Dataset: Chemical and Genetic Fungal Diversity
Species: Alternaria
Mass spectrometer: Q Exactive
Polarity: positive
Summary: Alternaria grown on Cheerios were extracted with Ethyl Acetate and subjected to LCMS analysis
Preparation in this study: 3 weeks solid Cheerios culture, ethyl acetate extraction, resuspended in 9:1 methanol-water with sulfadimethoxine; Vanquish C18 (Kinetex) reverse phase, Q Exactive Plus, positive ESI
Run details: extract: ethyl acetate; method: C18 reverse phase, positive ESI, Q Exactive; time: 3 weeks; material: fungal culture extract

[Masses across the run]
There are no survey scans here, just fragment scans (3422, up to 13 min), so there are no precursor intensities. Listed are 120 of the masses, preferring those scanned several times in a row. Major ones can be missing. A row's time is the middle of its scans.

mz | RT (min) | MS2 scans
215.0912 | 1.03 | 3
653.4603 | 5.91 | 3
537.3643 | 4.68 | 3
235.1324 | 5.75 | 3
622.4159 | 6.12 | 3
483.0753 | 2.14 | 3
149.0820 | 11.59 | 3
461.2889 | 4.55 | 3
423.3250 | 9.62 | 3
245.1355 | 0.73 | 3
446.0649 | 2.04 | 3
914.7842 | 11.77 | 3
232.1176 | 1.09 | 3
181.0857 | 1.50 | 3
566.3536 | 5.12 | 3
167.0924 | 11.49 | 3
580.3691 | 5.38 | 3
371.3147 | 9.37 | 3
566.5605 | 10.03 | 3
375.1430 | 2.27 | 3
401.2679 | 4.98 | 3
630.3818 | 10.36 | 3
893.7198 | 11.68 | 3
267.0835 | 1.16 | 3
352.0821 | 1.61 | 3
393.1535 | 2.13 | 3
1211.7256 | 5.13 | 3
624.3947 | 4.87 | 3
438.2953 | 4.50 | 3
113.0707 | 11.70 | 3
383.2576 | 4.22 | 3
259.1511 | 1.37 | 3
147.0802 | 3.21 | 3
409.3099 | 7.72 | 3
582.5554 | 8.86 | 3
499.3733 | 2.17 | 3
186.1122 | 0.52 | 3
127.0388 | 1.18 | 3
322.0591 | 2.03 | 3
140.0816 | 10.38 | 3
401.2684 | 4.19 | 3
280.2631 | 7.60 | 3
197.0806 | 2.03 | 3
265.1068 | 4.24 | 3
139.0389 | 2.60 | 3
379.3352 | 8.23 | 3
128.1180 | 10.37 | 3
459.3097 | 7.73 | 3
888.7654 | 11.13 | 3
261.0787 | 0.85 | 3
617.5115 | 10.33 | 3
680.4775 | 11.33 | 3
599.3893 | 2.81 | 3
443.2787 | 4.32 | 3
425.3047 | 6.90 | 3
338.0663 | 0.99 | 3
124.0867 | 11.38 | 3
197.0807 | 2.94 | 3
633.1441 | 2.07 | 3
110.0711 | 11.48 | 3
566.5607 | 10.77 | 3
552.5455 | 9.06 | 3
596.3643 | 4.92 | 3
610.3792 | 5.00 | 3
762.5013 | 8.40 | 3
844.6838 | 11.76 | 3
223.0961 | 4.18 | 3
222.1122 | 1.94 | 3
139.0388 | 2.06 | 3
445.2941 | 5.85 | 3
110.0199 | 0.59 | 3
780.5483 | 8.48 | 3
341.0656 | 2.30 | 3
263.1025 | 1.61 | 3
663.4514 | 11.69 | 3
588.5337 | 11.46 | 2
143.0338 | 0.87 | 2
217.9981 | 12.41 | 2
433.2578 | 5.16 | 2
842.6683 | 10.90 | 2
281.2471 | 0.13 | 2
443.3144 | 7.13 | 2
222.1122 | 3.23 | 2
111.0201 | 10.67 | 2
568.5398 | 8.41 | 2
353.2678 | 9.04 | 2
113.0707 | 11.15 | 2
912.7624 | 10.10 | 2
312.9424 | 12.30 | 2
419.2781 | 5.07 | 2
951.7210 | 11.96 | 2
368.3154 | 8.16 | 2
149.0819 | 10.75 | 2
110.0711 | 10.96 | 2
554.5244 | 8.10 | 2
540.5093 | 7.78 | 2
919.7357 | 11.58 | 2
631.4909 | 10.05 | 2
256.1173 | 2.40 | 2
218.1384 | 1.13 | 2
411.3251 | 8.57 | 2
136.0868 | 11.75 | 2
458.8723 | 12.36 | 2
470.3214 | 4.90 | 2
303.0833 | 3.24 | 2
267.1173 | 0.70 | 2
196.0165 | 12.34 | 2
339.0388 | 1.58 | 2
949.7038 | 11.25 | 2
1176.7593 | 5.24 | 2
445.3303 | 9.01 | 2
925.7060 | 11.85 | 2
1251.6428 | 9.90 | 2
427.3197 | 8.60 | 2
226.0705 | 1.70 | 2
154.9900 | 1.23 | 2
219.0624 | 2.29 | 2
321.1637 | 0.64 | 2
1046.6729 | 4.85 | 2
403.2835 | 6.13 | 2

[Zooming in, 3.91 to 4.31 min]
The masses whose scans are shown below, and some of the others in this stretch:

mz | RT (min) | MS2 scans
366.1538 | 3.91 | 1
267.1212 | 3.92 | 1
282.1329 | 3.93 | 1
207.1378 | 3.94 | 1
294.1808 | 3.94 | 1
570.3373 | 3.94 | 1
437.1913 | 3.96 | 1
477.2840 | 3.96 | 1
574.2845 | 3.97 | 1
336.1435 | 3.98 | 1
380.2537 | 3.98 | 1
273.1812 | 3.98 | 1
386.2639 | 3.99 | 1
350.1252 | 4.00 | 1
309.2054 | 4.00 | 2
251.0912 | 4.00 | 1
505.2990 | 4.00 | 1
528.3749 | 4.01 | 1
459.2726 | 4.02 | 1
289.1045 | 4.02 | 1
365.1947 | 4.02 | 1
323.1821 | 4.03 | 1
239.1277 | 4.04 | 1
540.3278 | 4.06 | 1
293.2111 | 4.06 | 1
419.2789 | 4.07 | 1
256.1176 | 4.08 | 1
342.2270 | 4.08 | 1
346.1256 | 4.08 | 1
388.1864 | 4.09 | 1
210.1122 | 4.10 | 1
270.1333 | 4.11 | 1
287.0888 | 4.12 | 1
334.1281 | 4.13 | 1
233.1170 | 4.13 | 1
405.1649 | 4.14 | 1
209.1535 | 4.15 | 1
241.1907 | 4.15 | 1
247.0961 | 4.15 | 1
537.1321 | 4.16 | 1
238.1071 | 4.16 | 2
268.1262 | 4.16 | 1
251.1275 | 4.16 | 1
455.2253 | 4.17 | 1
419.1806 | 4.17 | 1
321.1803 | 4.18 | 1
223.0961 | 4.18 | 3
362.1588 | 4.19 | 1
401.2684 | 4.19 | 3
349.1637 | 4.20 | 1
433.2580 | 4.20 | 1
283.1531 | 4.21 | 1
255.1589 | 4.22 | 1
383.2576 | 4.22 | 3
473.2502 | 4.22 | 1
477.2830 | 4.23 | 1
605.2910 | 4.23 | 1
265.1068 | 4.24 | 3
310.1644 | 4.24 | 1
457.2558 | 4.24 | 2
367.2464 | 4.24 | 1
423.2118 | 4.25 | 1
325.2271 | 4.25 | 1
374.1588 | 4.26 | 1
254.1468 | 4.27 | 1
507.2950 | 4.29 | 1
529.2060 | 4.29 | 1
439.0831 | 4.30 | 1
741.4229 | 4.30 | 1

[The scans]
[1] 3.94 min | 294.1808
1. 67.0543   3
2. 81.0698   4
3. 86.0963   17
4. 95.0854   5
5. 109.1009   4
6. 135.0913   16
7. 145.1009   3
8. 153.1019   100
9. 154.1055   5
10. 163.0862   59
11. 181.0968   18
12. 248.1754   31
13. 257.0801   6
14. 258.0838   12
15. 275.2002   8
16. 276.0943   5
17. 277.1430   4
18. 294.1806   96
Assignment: Likely formula C15H23N3O3 ([M+H]+, ion C15H24N3O3+). (p = 0.82).
Annotated peaks:
  m/z 86.0963 C5H12N+
  m/z 95.0854 C7H11+
  m/z 135.0913 C8H11N2+
  m/z 153.1019 C8H13N2O+
  m/z 163.0862 C9H11N2O+
  m/z 181.0968 C9H13N2O2+
  m/z 248.1754 C14H22N3O+ loss of CH2O2
  m/z 294.1806 C15H24N3O3+ (precursor)

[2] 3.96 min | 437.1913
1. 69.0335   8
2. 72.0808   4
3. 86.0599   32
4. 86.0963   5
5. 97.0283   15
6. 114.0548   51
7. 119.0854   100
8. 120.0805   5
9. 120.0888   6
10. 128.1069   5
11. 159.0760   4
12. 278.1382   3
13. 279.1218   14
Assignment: Formula candidates: C21H29N2O8+, score 0.68. The first would be C21H28N2O8 as [M+H]+. Assuming C21H29N2O8+: assigned product ions: 279.1218 C15H19O5+, 128.1069 C7H14NO+, 120.0805 C8H10N+, 119.0854 C9H11+, 114.0548 C5H8NO2+, 97.0283 C5H5O2+, 86.0963 C5H12N+, 86.0599 C4H8NO+, 69.0335 C4H5O+.

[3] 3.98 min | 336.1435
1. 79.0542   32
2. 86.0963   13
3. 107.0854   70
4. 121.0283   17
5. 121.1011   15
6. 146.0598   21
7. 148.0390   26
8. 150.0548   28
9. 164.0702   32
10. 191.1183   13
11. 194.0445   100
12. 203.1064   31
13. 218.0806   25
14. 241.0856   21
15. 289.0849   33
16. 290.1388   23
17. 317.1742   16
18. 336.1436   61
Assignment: Best ion formula, uncertain: C17H22NO6+. (p = 0.83).
Annotated peaks:
  m/z 79.0542 C6H7+
  m/z 86.0963 C5H12N+
  m/z 107.0854 C8H11+
  m/z 121.0283 C7H5O2+
  m/z 121.1011 C9H13+
  m/z 146.0598 C9H8NO+
  m/z 148.0390 C8H6NO2+
  m/z 150.0548 C8H8NO2+
  m/z 164.0702 C9H10NO2+
  m/z 194.0445 C9H8NO4+
  m/z 203.1064 C13H15O2+
  m/z 218.0806 C12H12NO3+
  m/z 241.0856 C15H13O3+
  m/z 290.1388 C16H20NO4+ loss of CH2O2
  m/z 336.1436 C17H22NO6+ (precursor)

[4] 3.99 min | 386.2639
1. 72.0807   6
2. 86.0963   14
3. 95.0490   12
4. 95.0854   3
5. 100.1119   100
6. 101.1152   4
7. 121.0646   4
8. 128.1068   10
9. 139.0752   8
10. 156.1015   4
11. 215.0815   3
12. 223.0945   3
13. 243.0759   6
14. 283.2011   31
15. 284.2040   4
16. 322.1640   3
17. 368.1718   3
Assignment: Likely formula C19H35N3O5 ([M+H]+, ion C19H36N3O5+). (p = 0.77).
Annotated peaks:
  m/z 72.0807 C4H10N+
  m/z 86.0963 C5H12N+
  m/z 95.0490 C6H7O+
  m/z 100.1119 C6H14N+
  m/z 121.0646 C8H9O+
  m/z 128.1068 C7H14NO+
  m/z 139.0752 C8H11O2+
  m/z 283.2011 C15H27N2O3+

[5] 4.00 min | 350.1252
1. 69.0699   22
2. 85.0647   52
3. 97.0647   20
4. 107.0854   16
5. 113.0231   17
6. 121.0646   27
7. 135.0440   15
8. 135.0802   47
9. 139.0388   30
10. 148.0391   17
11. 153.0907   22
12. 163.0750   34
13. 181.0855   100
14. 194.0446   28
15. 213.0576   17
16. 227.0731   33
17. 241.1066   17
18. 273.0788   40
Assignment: Likely formula C14H20O7S ([M+NH4]+, ion C14H24NO7S+). (p = 0.81).
Annotated peaks:
  m/z 69.0699 C5H9+
  m/z 85.0647 C5H9O+
  m/z 97.0647 C6H9O+
  m/z 107.0854 C8H11+
  m/z 113.0231 C5H5O3+
  m/z 121.0646 C8H9O+
  m/z 135.0440 C8H7O2+
  m/z 135.0802 C9H11O+
  m/z 139.0388 C7H7O3+
  m/z 153.0907 C9H13O2+
  m/z 163.0750 C10H11O2+
  m/z 181.0855 C10H13O3+
  m/z 213.0576 C10H13O3S+
  m/z 227.0731 C11H15O3S+
  m/z 241.1066 C12H17O5+
  m/z 273.0788 C12H17O5S+ loss of C2H7NO2

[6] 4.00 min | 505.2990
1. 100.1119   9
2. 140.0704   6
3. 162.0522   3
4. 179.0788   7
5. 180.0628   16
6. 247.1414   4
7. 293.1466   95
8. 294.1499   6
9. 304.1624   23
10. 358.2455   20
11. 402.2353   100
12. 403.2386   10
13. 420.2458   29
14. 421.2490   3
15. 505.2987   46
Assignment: Likely formula C24H42N4O6 ([M+Na]+, ion C24H42N4NaO6+). (p = 0.84).
Candidates for C24H42N4O6 [M+Na]+, with the chance of each:
  CCC(C)C(NC(=O)C1CCCN1C(C)=O)C(=O)N(C)C(C(=O)N(C)C(C)C(=O)O)C(C)CC (in silico): 13%
  not listed: 87%
Annotated peaks:
  m/z 100.1119 C6H14N+
  m/z 140.0704 C7H10NO2+
  m/z 179.0788 C7H12N2NaO2+
  m/z 180.0628 C7H11NNaO3+
  m/z 293.1466 C13H22N2NaO4+
  m/z 304.1624 C14H23N3NaO3+
  m/z 358.2455 C19H33N3NaO2+
  m/z 402.2353 C20H33N3NaO4+
  m/z 420.2458 C20H35N3NaO5+ loss of C4H7NO
  m/z 505.2987 C24H42N4NaO6+ (precursor)

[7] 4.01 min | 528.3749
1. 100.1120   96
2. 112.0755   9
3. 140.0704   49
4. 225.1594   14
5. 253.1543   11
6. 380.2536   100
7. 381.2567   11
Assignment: Best ion formula, uncertain: C26H50N5O6+. (p = 0.58).
Annotated peaks:
  m/z 100.1120 C6H14N+
  m/z 112.0755 C6H10NO+
  m/z 140.0704 C7H10NO2+
  m/z 225.1594 C12H21N2O2+
  m/z 253.1543 C13H21N2O3+
  m/z 380.2536 C20H34N3O4+

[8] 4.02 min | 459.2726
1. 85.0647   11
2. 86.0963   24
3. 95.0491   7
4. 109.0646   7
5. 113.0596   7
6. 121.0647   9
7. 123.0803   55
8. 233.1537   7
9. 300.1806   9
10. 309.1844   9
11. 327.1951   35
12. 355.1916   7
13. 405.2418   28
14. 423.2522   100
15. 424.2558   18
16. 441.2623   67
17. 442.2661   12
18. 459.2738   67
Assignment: Losses from the precursor: H2O to 441.2623, 2 H2O to 423.2522, 3 H2O to 405.2418. Small ions: 123.0803 C8H11O+, 121.0647 C8H9O+, 113.0596 C6H9O2+, 109.0646 C7H9O+, 95.0491 C6H7O+, 86.0963 C5H12N+, 85.0647 C5H9O+. Possible markers: 86.0963 (leucine or isoleucine immonium).

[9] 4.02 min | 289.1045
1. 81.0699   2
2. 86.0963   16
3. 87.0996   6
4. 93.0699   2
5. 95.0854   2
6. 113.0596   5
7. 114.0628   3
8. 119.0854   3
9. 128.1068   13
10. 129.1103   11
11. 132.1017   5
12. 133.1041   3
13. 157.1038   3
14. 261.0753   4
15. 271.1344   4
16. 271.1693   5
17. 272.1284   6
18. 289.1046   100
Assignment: Small ions: 132.1017 C6H14NO2+, 128.1068 C7H14NO+, 119.0854 C9H11+, 113.0596 C6H9O2+, 95.0854 C7H11+, 93.0699 C7H9+, 86.0963 C5H12N+, 81.0699 C6H9+. Possible markers: 86.0963 (leucine or isoleucine immonium).

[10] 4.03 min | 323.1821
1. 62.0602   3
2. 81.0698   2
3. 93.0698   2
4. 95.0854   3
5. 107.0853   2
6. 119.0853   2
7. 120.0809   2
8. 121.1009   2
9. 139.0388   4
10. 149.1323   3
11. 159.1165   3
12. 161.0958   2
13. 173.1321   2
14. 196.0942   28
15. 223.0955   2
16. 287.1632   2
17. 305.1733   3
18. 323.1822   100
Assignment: Best ion formula, uncertain: C16H28NaO5+. Another ion of the same compound would help confirm this.

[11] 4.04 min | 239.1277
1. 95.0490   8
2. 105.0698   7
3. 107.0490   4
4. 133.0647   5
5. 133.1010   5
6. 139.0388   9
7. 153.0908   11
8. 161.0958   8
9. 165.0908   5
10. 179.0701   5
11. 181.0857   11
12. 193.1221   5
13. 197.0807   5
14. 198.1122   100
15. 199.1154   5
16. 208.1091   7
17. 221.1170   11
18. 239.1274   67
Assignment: Likely formula C13H18O4 ([M+H]+, ion C13H19O4+). Some main peaks are unassigned, so the spectrum may be mixed.

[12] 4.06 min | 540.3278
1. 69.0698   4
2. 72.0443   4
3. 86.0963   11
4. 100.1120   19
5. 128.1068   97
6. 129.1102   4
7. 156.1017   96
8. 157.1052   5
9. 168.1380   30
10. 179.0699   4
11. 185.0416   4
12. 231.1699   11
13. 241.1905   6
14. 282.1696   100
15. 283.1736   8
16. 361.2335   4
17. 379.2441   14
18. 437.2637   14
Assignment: Formula candidates: C27H46N3O8+, score 0.20. Small ions: 168.1380 C10H18NO+, 156.1017 C8H14NO2+, 128.1068 C7H14NO+, 100.1120 C6H14N+, 86.0963 C5H12N+.

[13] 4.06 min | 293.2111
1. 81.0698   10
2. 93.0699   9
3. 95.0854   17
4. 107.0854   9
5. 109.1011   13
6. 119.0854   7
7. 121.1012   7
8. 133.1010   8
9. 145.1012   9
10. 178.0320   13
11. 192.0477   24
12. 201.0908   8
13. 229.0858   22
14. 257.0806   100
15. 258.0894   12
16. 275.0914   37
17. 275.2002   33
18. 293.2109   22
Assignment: Composition C18H29O3+; not identified further. Some main peaks are unassigned, so the spectrum may be mixed.

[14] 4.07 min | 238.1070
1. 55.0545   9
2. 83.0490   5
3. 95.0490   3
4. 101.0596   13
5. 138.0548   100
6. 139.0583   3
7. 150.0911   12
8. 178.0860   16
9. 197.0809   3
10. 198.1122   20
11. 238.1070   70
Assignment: Likely formula C12H16NO4 ([M]+, ion C12H16NO4+). (p = 0.78).
Candidates for C12H16NO4 [M]+, with the chance of each:
  COC(=O)c1ccc[n+](CCCCC(=O)O)c1 (in silico): 12%
  not listed: 88%
Annotated peaks:
  m/z 55.0545 C4H7+
  m/z 83.0490 C5H7O+
  m/z 101.0596 C5H9O2+
  m/z 138.0548 C7H8NO2+
  m/z 150.0911 C9H12NO+ loss of C3H4O3
  m/z 178.0860 C10H12NO2+ loss of C2H4O2
  m/z 238.1070 C12H16NO4+ (precursor)

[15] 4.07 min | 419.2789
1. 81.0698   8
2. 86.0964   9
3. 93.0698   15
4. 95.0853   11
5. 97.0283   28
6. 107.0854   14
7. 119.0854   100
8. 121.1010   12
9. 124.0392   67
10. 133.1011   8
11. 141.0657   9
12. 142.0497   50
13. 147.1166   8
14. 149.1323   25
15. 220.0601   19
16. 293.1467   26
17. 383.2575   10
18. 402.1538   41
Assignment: Best ion formula, uncertain: C25H39O5+. (p = 0.57).
Annotated peaks:
  m/z 81.0698 C6H9+
  m/z 93.0698 C7H9+
  m/z 95.0853 C7H11+
  m/z 97.0283 C5H5O2+
  m/z 107.0854 C8H11+
  m/z 119.0854 C9H11+
  m/z 121.1010 C9H13+
  m/z 133.1011 C10H13+
  m/z 147.1166 C11H15+
  m/z 149.1323 C11H17+
  m/z 383.2575 C25H35O3+ loss of 2 H2O

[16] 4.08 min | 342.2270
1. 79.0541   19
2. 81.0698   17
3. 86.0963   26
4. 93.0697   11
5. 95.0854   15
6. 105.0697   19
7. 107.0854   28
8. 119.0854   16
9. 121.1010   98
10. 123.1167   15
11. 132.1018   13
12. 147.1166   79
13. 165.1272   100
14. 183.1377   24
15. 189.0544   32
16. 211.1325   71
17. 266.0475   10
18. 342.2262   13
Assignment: Likely formula C18H31NO5 ([M+H]+, ion C18H32NO5+). (p = 0.86). Likely class: Carboxylic acids and derivatives.
Annotated peaks:
  m/z 79.0541 C6H7+
  m/z 81.0698 C6H9+
  m/z 86.0963 C5H12N+
  m/z 93.0697 C7H9+
  m/z 95.0854 C7H11+
  m/z 105.0697 C8H9+
  m/z 107.0854 C8H11+
  m/z 119.0854 C9H11+
  m/z 121.1010 C9H13+
  m/z 123.1167 C9H15+
  m/z 132.1018 C6H14NO2+
  m/z 147.1166 C11H15+
  m/z 165.1272 C11H17O+
  m/z 183.1377 C11H19O2+
  m/z 211.1325 C12H19O3+
  m/z 342.2262 C18H32NO5+ (precursor)

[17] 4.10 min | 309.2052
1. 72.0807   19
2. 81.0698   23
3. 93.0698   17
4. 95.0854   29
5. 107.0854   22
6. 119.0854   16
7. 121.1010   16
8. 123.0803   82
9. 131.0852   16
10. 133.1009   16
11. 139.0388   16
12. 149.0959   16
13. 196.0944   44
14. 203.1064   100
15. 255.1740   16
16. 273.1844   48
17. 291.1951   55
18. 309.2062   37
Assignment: Losses from the precursor: H2O to 291.1951, 2 H2O to 273.1844, 3 H2O to 255.1740. Small ions: 149.0959 C10H13O+, 139.0388 C7H7O3+, 133.1009 C10H13+, 131.0852 C10H11+, 123.0803 C8H11O+, 121.1010 C9H13+, 119.0854 C9H11+, 107.0854 C8H11+, 95.0854 C7H11+, 93.0698 C7H9+, 81.0698 C6H9+, 72.0807 C4H10N+.

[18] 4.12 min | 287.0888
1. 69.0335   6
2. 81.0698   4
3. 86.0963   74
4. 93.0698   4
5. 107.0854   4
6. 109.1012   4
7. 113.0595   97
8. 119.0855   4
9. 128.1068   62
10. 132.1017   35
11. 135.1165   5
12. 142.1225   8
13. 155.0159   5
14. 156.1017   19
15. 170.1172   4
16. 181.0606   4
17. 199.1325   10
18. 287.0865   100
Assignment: Small ions: 156.1017 C8H14NO2+, 142.1225 C8H16NO+, 135.1165 C10H15+, 132.1017 C6H14NO2+, 128.1068 C7H14NO+, 113.0595 C6H9O2+, 86.0963 C5H12N+, 69.0335 C4H5O+. Possible markers: 86.0963 (leucine or isoleucine immonium).

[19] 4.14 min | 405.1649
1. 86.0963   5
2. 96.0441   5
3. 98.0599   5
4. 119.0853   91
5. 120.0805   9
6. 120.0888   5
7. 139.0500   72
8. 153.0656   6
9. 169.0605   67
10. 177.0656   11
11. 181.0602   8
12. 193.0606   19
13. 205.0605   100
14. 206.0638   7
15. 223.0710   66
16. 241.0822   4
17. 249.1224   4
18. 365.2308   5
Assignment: Best ion formula, uncertain: C20H25N2O7+. This scan alone may not settle the call. (p = 0.74).
Annotated peaks:
  m/z 86.0963 C5H12N+
  m/z 96.0441 C5H6NO+
  m/z 98.0599 C5H8NO+
  m/z 119.0853 C9H11+
  m/z 120.0805 C8H10N+
  m/z 139.0500 C6H7N2O2+
  m/z 153.0656 C7H9N2O2+
  m/z 169.0605 C7H9N2O3+
  m/z 177.0656 C9H9N2O2+
  m/z 181.0602 C8H9N2O3+
  m/z 193.0606 C9H9N2O3+
  m/z 205.0605 C10H9N2O3+
  m/z 223.0710 C10H11N2O4+
  m/z 241.0822 C10H13N2O5+
  m/z 249.1224 C13H17N2O3+

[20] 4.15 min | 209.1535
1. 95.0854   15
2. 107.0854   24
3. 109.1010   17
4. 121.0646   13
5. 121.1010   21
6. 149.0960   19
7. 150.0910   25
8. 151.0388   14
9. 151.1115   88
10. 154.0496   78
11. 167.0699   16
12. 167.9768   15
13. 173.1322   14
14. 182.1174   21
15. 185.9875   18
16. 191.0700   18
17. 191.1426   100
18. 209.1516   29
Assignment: Likely formula C13H20O2 ([M+H]+, ion C13H21O2+). (p = 0.75).
Candidates for C13H20O2 [M+H]+, with the chance of each:
  CC(=O)C=CC12OC1(C)CCCC2(C)C: 10%
  3,3,5-trimethyl-4-[(E)-3-oxobut-1-enyl]cyclohexan-1-one, CC(=O)C=CC1C(C)CC(=O)CC1(C)C: 6%
  not listed: 84%
Annotated peaks:
  m/z 95.0854 C7H11+
  m/z 107.0854 C8H11+
  m/z 109.1010 C8H13+
  m/z 121.0646 C8H9O+ loss of C5H12O
  m/z 121.1010 C9H13+ loss of C4H8O2
  m/z 149.0960 C10H13O+ loss of C3H8O
  m/z 151.1115 C10H15O+ loss of C3H6O
  m/z 173.1322 C13H17+ loss of 2 H2O
  m/z 191.1426 C13H19O+ loss of H2O
  m/z 209.1516 C13H21O2+ (precursor)

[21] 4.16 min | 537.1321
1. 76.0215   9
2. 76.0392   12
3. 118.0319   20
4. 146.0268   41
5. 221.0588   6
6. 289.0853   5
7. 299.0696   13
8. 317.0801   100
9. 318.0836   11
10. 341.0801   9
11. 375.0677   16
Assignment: Best ion formula, uncertain: C27H25N2O8S+. (p = 0.51).
Annotated peaks:
  m/z 76.0215 C2H6NS+
  m/z 76.0392 C2H6NO2+
  m/z 118.0319 C4H8NOS+
  m/z 146.0268 C5H8NO2S+
  m/z 375.0677 C22H15O4S+

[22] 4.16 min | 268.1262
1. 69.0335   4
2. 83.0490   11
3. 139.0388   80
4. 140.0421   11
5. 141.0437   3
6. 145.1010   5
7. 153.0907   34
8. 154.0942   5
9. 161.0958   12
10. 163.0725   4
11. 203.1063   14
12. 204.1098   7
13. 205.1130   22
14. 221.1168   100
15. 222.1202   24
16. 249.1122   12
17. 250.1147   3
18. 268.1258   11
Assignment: Small ions: 83.0490 C5H7O+.

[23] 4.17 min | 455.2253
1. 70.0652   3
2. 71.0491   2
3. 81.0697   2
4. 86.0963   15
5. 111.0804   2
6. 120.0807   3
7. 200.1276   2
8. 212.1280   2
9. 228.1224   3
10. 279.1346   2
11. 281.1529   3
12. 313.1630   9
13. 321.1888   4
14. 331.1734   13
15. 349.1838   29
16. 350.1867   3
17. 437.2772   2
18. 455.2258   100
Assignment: Likely formula C22H32N4O5 ([M+Na]+, ion C22H32N4NaO5+). This scan alone may not settle the call. (p = 0.77).
Candidates for C22H32N4O5 [M+Na]+, with the chance of each:
  CC(C)CC1NC(=O)C(C)N(C)C(=O)CNC(=O)C(C(O)c2ccccc2)N(C)C1=O: 37%
  not listed: 63%
Annotated peaks:
  m/z 70.0652 C4H8N+
  m/z 71.0491 C4H7O+
  m/z 81.0697 C6H9+
  m/z 86.0963 C5H12N+
  m/z 111.0804 C7H11O+
  m/z 120.0807 C8H10N+
  m/z 200.1276 C10H18NO3+
  m/z 212.1280 C11H18NO3+
  m/z 228.1224 C11H18NO4+
  m/z 279.1346 C17H20NaO2+
  m/z 281.1529 C19H21O2+
  m/z 313.1630 C15H22N4NaO2+
  m/z 321.1888 C14H26N4NaO3+
  m/z 331.1734 C15H24N4NaO3+
  m/z 349.1838 C15H26N4NaO4+
  m/z 455.2258 C22H32N4NaO5+ (precursor)

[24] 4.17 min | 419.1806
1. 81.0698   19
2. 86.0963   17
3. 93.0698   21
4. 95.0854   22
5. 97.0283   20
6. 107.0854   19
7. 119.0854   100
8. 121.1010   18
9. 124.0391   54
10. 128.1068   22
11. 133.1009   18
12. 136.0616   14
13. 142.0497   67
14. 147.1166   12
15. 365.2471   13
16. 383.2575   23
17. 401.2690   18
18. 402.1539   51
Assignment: Formula candidates: C21H27N2O7+, score 0.84. Assuming C21H27N2O7+: fragment formulas: 402.1539 C21H24NO7+, 147.1166 C11H15+, 142.0497 C6H8NO3+, 133.1009 C10H13+, 128.1068 C7H14NO+, 124.0391 C6H6NO2+, 121.1010 C9H13+, 119.0854 C9H11+, 107.0854 C8H11+, 97.0283 C5H5O2+, 95.0854 C7H11+, 93.0698 C7H9+, 86.0963 C5H12N+, 81.0698 C6H9+. Losses from the precursor: NH3 to 402.1539.

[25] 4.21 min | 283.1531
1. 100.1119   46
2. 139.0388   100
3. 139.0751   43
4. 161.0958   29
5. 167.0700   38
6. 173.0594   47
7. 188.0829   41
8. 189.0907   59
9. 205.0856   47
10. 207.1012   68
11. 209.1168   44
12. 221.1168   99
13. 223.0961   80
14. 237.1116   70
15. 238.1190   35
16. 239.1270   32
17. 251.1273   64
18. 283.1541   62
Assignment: Probably not a sample metabolite as such: calcium adduct ion, CaC9H27N2O5+. (p = 0.60)

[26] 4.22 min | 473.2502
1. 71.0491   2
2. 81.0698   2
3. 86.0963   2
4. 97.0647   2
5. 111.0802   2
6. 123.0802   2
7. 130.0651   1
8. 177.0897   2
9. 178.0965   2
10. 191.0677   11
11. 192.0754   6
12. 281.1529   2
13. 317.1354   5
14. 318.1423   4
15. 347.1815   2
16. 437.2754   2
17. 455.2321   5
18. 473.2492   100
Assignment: Small ions: 130.0651 C9H8N+, 123.0802 C8H11O+, 111.0802 C7H11O+, 97.0647 C6H9O+, 86.0963 C5H12N+, 81.0698 C6H9+, 71.0491 C4H7O+. Possible markers: 86.0963 (leucine or isoleucine immonium).

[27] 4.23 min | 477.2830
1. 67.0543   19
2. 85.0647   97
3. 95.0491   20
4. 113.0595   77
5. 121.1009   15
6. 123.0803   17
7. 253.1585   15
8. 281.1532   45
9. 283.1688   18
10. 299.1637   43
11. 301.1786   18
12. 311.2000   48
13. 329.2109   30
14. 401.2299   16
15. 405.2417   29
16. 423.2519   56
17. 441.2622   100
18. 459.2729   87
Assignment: Likely formula C27H40O7 ([M+H]+, ion C27H41O7+). (p = 0.78).
Annotated peaks:
  m/z 67.0543 C5H7+
  m/z 85.0647 C5H9O+
  m/z 95.0491 C6H7O+
  m/z 113.0595 C6H9O2+
  m/z 121.1009 C9H13+
  m/z 123.0803 C8H11O+
  m/z 253.1585 C18H21O+
  m/z 283.1688 C19H23O2+
  m/z 299.1637 C19H23O3+
  m/z 301.1786 C19H25O3+
  m/z 311.2000 C21H27O2+
  m/z 329.2109 C21H29O3+
  m/z 405.2417 C27H33O3+
  m/z 423.2519 C27H35O4+ loss of 3 H2O
  m/z 441.2622 C27H37O5+ loss of 2 H2O
  m/z 459.2729 C27H39O6+ loss of H2O

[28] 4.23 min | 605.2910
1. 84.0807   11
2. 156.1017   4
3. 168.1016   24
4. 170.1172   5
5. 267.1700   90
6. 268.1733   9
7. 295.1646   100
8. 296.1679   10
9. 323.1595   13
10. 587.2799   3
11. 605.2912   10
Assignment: Small ions: 84.0807 C5H10N+.

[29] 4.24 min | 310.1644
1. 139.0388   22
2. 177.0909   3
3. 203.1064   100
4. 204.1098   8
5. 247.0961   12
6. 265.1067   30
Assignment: Likely formula C16H20O5 ([M+NH4]+, ion C16H24NO5+). (p = 0.86).
Annotated peaks:
  m/z 139.0388 C7H7O3+
  m/z 203.1064 C13H15O2+
  m/z 247.0961 C14H15O4+
  m/z 265.1067 C14H17O5+ loss of C2H7N

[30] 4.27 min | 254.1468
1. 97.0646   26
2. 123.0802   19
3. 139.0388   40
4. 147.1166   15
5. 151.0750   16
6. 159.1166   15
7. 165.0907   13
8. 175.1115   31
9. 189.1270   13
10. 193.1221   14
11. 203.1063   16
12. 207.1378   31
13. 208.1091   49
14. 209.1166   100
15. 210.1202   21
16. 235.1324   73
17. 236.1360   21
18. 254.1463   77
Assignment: Small ions: 97.0646 C6H9O+.

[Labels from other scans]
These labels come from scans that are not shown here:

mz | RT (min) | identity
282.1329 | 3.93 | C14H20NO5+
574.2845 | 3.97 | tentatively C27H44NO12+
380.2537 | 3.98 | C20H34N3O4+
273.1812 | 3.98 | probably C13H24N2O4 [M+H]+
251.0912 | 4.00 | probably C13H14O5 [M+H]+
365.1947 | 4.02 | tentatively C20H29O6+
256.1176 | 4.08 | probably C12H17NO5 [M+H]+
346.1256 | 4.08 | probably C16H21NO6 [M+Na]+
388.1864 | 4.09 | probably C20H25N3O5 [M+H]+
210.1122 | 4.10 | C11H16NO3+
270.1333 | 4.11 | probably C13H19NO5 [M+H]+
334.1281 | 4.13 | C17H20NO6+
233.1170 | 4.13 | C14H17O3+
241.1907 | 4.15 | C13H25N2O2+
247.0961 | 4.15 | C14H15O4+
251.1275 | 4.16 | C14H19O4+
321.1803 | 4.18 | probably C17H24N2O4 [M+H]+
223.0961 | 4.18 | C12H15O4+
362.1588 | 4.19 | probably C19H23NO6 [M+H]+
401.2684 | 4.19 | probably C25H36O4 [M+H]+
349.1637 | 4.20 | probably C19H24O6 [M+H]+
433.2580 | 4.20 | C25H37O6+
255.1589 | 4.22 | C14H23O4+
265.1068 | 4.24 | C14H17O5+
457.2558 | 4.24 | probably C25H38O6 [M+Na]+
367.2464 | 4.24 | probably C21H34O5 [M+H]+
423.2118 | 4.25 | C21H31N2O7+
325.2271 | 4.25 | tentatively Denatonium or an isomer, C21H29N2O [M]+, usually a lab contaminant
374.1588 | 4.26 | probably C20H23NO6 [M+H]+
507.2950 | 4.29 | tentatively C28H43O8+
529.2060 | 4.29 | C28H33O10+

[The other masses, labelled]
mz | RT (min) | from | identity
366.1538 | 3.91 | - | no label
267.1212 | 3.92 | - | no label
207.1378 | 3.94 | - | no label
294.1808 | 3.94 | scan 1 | probably C15H23N3O3 [M+H]+
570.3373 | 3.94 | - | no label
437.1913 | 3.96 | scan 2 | no label
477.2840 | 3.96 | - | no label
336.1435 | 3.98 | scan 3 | tentatively C17H22NO6+
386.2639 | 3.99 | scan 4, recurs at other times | probably C19H35N3O5 [M+H]+ (perhaps background, or a peak's tail)
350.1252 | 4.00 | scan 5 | probably C14H20O7S [M+NH4]+
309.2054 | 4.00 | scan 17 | no label
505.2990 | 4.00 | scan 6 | probably C24H42N4O6 [M+Na]+
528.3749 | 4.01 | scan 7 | tentatively C26H50N5O6+
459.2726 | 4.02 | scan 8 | no label
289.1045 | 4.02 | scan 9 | no label
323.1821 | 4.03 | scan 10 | tentatively C16H28NaO5+
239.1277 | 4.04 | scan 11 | probably C13H18O4 [M+H]+ (the spectrum may be mixed)
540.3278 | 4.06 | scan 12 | no label
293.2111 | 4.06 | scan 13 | probably C18H29O3+ (the spectrum may be mixed)
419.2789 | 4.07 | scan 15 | tentatively C25H39O5+
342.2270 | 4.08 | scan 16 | probably C18H31NO5 [M+H]+
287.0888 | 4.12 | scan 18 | no label
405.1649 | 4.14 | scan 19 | tentatively C20H25N2O7+
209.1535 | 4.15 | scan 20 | probably C13H20O2 [M+H]+
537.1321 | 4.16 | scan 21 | tentatively C27H25N2O8S+
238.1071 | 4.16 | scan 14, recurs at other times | probably C12H16NO4 [M]+ (perhaps background, or a peak's tail)
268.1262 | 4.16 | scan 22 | no label
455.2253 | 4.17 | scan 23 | probably C22H32N4O5 [M+Na]+
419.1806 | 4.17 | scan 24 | no label
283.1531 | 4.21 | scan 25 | probably a calcium adduct ion
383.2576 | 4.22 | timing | probably [M+H-H2O]+ of the molecule that gives 401.2684 (C25H36O4)
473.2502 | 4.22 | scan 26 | no label
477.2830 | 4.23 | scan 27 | probably C27H40O7 [M+H]+
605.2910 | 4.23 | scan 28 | no label
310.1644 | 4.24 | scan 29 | probably C16H20O5 [M+NH4]+
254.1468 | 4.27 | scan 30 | no label
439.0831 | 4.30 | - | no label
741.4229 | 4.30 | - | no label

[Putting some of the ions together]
- At 4.19 min, 2 masses probably come from one molecule, C25H36O4: 401.2684 [M+H]+ and 383.2576 [M+H-H2O]+.